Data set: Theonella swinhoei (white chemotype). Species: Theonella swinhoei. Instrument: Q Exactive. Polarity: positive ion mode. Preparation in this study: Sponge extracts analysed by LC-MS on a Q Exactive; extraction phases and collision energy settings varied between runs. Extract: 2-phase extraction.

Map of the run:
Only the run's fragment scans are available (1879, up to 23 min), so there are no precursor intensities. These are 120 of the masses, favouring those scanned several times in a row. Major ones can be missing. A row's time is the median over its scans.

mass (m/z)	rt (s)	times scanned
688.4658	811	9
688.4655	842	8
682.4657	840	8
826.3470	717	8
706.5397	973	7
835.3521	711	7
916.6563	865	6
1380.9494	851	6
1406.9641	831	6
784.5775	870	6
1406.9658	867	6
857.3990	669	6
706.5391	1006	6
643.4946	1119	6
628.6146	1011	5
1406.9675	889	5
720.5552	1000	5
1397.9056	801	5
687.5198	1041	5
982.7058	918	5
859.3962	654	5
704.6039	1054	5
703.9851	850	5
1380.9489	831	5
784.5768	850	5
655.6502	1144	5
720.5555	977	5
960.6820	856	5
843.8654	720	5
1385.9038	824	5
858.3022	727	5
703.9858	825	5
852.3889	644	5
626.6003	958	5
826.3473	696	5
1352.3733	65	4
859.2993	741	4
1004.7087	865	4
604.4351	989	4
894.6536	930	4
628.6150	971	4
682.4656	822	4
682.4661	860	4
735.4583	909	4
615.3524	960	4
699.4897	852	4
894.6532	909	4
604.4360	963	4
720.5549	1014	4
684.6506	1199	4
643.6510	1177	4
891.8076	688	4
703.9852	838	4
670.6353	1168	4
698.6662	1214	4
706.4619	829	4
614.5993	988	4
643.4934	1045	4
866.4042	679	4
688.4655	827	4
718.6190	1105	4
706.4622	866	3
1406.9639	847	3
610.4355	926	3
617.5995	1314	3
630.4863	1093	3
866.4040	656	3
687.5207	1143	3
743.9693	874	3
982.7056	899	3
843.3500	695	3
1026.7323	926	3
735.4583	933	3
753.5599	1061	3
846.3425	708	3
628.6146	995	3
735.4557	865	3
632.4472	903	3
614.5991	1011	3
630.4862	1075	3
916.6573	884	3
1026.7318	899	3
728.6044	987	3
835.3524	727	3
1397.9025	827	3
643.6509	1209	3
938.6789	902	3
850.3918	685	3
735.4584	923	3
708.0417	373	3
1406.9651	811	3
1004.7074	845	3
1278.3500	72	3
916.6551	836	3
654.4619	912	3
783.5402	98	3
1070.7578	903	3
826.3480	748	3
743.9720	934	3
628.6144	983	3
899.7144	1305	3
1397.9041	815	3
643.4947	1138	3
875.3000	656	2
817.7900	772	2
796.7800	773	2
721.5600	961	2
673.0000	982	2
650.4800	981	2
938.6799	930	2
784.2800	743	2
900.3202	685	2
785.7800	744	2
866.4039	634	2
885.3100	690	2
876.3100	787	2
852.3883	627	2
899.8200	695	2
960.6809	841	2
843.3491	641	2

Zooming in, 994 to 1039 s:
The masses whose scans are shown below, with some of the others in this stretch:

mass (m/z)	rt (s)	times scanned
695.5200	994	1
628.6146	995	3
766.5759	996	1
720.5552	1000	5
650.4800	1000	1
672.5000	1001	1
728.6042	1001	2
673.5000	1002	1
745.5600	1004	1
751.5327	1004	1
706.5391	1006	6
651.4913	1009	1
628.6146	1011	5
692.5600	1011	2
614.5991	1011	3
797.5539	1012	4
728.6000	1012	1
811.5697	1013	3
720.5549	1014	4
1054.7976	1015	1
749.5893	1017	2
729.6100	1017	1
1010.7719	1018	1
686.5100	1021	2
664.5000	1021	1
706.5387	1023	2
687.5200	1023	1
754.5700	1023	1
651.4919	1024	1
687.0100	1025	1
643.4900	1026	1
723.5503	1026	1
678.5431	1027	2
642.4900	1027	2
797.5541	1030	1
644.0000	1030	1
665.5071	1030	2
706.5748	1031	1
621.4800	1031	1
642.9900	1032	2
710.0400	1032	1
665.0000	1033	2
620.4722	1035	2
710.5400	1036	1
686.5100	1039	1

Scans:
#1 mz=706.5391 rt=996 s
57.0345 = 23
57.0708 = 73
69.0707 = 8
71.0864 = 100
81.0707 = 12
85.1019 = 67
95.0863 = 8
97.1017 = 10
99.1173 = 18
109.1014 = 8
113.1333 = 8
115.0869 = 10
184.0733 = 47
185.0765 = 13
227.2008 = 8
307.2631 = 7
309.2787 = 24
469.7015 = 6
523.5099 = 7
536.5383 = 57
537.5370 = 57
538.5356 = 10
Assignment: Likely the lipid PE 33:0 (C38H76NO8P, [M+H]+).
Assigned peaks: 57.0345 = C3H5O+ | 57.0708 = C4H9+ | 69.0707 = C5H9+ | 71.0864 = C5H11+ | 81.0707 = C6H9+ | 85.1019 = C6H13+ | 95.0863 = C7H11+ | 97.1017 = C7H13+ | 99.1173 = C7H15+ | 109.1014 = C8H13+ | 113.1333 = C8H17+ | 184.0733 = C5H15NO4P+ | 227.2008 = C14H27O2+ | 307.2631 = C20H35O2+ | 309.2787 = C20H37O2+ | 523.5099 = C34H67O3+

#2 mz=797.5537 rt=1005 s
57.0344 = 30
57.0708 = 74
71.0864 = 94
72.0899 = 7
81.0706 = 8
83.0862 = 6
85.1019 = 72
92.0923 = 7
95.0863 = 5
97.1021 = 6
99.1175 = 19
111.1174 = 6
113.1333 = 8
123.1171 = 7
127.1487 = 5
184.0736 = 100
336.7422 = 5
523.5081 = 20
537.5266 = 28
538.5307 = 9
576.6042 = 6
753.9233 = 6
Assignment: By mass alone: 127.1487 C9H19+, 123.1171 C9H15+, 113.1333 C8H17+, 111.1174 C8H15+, 99.1175 C7H15+, 97.1021 C7H13+, 95.0863 C7H11+, 85.1019 C6H13+, 83.0862 C6H11+, 81.0706 C6H9+, 71.0864 C5H11+, 57.0708 C4H9+, 57.0344 C3H5O+.

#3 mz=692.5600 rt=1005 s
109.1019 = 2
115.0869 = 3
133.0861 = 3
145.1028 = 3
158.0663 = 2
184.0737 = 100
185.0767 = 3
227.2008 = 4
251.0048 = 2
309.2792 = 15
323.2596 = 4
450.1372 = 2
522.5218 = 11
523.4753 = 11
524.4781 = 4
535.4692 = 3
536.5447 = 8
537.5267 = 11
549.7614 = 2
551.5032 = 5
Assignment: Level 3: PC O-30:0 | C38H78NO7P | [M+H]+.
Assigned peaks: 184.0737 = C5H15NO4P+ | 309.2792 = C20H37O2+ | 523.4753 = C33H63O4+ | 536.5447 = C35H70NO2+ | 537.5267 = C35H69O3+ | 551.5032 = C35H67O4+

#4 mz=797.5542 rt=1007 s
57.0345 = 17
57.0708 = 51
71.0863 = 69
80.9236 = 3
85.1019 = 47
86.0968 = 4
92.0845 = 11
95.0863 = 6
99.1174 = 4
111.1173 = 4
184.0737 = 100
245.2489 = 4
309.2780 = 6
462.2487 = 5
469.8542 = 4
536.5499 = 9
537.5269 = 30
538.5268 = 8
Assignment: By mass alone: 95.0863 C7H11+, 85.1019 C6H13+, 71.0863 C5H11+, 57.0708 C4H9+.

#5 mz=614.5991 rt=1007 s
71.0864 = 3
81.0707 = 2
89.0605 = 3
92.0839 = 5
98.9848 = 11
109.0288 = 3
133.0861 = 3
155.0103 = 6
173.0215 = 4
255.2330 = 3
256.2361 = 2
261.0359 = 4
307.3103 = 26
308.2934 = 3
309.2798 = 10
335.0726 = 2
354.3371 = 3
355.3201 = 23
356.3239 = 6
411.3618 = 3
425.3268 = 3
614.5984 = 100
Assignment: By mass alone: 109.0288 C6H5O2+, 89.0605 C4H9O2+, 81.0707 C6H9+, 71.0864 C5H11+.

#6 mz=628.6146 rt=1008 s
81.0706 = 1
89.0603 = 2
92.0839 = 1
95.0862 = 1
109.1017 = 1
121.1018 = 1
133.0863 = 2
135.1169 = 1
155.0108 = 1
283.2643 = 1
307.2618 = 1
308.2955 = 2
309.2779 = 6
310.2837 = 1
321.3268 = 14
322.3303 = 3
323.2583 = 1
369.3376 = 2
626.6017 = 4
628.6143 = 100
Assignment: Tentatively CCCCCCCCC=CCCCCCCCC(=O)NCC[N+]1(C)CCN=C1CCCCCCCC=CCCCCCCCC or a related isomer (C41H78N3O, [M]+).
Assigned peaks: 81.0706 = C6H9+ | 95.0862 = C7H11+ | 109.1017 = C8H13+ | 121.1018 = C9H13+ | 135.1169 = C10H15+ | 308.2955 = C20H38NO+ | 321.3268 = C21H41N2+ | 628.6143 = C41H78N3O+ (precursor)

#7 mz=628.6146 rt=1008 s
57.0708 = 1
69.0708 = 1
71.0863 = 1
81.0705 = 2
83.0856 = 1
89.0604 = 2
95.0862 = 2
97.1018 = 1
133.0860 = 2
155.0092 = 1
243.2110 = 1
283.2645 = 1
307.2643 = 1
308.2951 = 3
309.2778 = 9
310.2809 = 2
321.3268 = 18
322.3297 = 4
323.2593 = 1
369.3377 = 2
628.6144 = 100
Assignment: Tentatively CCCCCCCCC=CCCCCCCCC(=O)NCC[N+]1(C)CCN=C1CCCCCCCC=CCCCCCCCC or a related isomer (C41H78N3O, [M]+).
Assigned peaks: 81.0705 = C6H9+ | 95.0862 = C7H11+ | 308.2951 = C20H38NO+ | 321.3268 = C21H41N2+ | 628.6144 = C41H78N3O+ (precursor)

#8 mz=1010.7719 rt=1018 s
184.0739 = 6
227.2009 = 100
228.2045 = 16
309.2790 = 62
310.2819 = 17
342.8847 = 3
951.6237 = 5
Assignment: Tentatively CCCCCCCCC=CCCCCCCCC(=O)OCCOCCOCCOCCOCCOCCOCCOCCOCCOCCOCCOCCOC(=O)CCCCCCCCCCC or a related isomer (C54H104O15, [M+NH4]+).
Assigned peaks: 227.2009 = C14H27O2+ | 309.2790 = C20H37O2+

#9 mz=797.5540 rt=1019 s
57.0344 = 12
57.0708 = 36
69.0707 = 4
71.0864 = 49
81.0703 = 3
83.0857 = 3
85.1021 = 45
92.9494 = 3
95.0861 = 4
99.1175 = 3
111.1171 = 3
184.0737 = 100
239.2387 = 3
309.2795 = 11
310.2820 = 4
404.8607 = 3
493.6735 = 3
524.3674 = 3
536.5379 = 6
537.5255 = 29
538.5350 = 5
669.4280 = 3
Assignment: By mass alone: 85.1021 C6H13+, 71.0864 C5H11+.

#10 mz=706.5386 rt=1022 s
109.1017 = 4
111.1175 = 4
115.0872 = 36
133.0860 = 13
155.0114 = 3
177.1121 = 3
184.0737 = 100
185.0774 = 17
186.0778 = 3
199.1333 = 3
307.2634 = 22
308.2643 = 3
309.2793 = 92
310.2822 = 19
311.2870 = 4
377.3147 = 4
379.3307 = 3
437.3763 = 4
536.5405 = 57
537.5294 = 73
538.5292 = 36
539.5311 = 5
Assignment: [M+H]+ of PC 30:0, C38H76NO8P (rule-based lipid annotation).
Assigned peaks: 111.1175 = C8H15+ | 184.0737 = C5H15NO4P+ | 307.2634 = C20H35O2+ | 309.2793 = C20H37O2+ | 536.5405 = C35H70NO2+

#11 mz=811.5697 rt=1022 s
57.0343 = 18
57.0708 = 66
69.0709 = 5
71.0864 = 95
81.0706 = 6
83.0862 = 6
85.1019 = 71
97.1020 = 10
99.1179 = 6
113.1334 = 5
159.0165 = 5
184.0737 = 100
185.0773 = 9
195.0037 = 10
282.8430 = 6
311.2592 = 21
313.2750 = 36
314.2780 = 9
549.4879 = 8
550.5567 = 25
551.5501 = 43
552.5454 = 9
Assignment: By mass alone: 113.1334 C8H17+, 99.1179 C7H15+, 97.1020 C7H13+, 85.1019 C6H13+, 83.0862 C6H11+, 81.0706 C6H9+, 71.0864 C5H11+, 57.0708 C4H9+, 57.0343 C3H5O+.

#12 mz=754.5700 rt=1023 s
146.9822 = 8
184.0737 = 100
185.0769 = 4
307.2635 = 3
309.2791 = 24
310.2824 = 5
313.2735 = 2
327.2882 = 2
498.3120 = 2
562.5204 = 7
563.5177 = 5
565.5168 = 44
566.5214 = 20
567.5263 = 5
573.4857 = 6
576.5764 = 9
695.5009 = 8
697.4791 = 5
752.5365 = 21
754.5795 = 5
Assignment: Ranked ion formulas (unconfirmed): C41H82NNaO7P+, score 0.31.

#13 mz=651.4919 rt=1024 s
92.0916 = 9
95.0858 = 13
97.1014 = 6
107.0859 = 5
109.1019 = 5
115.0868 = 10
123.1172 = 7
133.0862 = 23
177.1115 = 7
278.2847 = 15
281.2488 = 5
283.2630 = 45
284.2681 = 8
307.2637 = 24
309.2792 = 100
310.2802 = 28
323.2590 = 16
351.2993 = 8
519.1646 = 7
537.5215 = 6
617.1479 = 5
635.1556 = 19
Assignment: By mass alone: 133.0862 C6H13O3+, 123.1172 C9H15+, 115.0868 C5H11N2O+, 109.1019 C8H13+, 97.1014 C7H13+, 95.0858 C7H11+. Possible markers: 133.0862 (polyethylene glycol unit).

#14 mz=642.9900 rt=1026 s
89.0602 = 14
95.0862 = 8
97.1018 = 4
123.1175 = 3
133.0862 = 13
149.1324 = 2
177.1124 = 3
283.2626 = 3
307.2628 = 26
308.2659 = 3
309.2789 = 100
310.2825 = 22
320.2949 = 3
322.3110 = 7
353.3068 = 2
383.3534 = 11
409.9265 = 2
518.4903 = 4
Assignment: By mass alone: 133.0862 C6H13O3+, 95.0862 C7H11+, 89.0602 C4H9O2+.

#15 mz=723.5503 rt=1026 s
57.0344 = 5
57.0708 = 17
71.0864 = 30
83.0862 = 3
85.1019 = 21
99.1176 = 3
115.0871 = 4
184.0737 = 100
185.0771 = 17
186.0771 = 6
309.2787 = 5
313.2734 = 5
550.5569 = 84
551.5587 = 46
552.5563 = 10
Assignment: By mass alone: 85.1019 C6H13+, 71.0864 C5H11+, 57.0708 C4H9+.

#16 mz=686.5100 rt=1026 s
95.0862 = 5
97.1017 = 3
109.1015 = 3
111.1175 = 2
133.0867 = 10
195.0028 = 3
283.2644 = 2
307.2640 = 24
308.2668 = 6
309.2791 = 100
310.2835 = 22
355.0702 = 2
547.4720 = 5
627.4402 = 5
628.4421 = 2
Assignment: By mass alone: 133.0867 C6H13O3+, 95.0862 C7H11+.

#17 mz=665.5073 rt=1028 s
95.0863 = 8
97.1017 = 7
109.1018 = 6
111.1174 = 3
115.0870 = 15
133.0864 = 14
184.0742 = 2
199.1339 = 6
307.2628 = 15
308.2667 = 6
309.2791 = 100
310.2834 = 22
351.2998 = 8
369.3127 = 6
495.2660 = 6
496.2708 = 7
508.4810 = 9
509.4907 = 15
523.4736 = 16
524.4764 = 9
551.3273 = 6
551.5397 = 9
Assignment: By mass alone: 133.0864 C6H13O3+, 115.0870 C5H11N2O+, 109.1018 C8H13+, 97.1017 C7H13+, 95.0863 C7H11+.

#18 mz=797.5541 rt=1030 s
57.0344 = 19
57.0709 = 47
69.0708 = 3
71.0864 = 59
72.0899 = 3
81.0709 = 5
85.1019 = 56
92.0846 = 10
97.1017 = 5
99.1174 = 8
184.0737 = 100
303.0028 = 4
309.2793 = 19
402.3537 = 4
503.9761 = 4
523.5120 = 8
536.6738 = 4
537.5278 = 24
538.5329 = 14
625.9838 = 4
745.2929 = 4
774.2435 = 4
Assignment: By mass alone: 99.1174 C7H15+, 85.1019 C6H13+, 71.0864 C5H11+, 57.0344 C3H5O+.

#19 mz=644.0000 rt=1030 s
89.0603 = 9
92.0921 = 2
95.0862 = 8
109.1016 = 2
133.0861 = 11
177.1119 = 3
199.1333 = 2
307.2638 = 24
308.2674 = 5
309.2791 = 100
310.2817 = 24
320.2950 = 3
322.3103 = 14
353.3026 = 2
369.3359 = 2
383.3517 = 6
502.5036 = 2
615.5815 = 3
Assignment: By mass alone: 95.0862 C7H11+, 89.0603 C4H9O2+.

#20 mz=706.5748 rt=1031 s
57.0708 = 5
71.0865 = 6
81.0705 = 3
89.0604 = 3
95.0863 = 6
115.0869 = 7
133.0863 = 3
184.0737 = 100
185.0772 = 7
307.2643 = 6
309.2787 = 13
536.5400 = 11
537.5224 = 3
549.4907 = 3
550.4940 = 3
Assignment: Level 3: PC O-31:0 | C39H80NO7P | [M+H]+.
Assigned peaks: 57.0708 = C4H9+ | 71.0865 = C5H11+ | 95.0863 = C7H11+ | 184.0737 = C5H15NO4P+ | 307.2643 = C20H35O2+ | 309.2787 = C20H37O2+ | 536.5400 = C35H70NO2+

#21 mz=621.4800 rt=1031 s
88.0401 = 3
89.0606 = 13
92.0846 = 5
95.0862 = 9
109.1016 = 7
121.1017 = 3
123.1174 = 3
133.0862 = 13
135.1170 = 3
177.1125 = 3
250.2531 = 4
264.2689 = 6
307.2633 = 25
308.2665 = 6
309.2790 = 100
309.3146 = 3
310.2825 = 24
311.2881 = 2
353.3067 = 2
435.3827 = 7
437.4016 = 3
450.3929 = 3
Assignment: By mass alone: 133.0862 C6H13O3+, 109.1016 C8H13+, 95.0862 C7H11+, 89.0606 C4H9O2+.

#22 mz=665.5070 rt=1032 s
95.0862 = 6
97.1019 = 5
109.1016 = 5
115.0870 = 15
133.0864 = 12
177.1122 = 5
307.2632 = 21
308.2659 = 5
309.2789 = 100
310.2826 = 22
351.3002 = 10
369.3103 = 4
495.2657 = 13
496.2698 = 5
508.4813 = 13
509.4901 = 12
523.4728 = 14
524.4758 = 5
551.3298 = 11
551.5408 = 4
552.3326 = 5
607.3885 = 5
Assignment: By mass alone: 133.0864 C6H13O3+, 115.0870 C5H11N2O+, 95.0862 C7H11+.

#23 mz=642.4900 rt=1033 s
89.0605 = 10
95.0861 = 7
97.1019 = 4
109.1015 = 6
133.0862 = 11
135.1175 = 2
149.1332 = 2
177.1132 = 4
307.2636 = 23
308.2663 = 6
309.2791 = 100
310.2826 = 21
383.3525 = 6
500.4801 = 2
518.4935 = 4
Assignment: By mass alone: 109.1015 C8H13+, 95.0861 C7H11+, 89.0605 C4H9O2+.

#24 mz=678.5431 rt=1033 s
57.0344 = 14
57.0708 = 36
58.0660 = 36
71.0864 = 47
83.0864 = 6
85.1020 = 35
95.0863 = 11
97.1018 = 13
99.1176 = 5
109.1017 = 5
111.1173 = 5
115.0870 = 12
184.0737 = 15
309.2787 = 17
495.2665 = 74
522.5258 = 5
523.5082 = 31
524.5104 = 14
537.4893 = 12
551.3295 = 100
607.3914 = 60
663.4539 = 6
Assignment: By mass alone: 115.0870 C5H11N2O+, 109.1017 C8H13+, 99.1176 C7H15+, 97.1018 C7H13+, 95.0863 C7H11+, 85.1020 C6H13+, 83.0864 C6H11+, 71.0864 C5H11+, 58.0660 C3H8N+, 57.0708 C4H9+, 57.0344 C3H5O+.

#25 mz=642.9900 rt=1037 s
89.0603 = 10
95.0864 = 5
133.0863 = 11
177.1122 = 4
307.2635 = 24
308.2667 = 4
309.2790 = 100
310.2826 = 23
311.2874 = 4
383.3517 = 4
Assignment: By mass alone: 133.0863 C6H13O3+, 89.0603 C4H9O2+.

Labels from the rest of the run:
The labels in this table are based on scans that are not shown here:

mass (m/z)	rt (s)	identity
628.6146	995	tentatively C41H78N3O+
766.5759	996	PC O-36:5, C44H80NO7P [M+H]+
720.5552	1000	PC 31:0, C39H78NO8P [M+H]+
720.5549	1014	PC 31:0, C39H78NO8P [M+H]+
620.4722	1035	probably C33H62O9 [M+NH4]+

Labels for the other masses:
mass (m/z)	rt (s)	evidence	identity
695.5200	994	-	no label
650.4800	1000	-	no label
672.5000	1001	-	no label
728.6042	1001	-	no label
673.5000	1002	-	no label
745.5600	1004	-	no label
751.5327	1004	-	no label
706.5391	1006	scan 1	likely PE 33:0, C38H76NO8P [M+H]+
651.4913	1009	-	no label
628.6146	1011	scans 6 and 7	tentatively CCCCCCCCC=CCCCCCCCC(=O)NCC[N+]1(C)CCN=C1CCCCCCCC=CCCCCCCCC or an isomer, C41H78N3O [M]+, usually a lab contaminant
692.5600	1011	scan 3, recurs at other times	PC O-30:0, C38H78NO7P [M+H]+ (perhaps background, or a peak's tail)
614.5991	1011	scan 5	no label
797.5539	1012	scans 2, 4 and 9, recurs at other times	no label (perhaps background, or a peak's tail)
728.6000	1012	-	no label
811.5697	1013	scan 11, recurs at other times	no label (perhaps background, or a peak's tail)
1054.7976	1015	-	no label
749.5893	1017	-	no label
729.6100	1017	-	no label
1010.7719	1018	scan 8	tentatively CCCCCCCCC=CCCCCCCCC(=O)OCCOCCOCCOCCOCCOCCOCCOCCOCCOCCOCCOCCOC(=O)CCCCCCCCCCC or an isomer, C54H104O15 [M+NH4]+, usually a lab contaminant
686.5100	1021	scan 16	no label
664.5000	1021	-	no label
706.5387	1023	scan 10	PC 30:0, C38H76NO8P [M+H]+
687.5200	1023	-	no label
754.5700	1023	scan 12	no label
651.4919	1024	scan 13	no label
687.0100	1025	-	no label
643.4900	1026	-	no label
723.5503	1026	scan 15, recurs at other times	no label (perhaps background, or a peak's tail)
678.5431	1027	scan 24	no label
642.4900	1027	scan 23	no label
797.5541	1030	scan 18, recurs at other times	no label (perhaps background, or a peak's tail)
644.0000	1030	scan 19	no label
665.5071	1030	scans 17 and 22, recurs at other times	no label (perhaps background, or a peak's tail)
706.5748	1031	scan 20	PC O-31:0, C39H80NO7P [M+H]+
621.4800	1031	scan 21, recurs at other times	no label (perhaps background, or a peak's tail)
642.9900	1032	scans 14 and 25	no label
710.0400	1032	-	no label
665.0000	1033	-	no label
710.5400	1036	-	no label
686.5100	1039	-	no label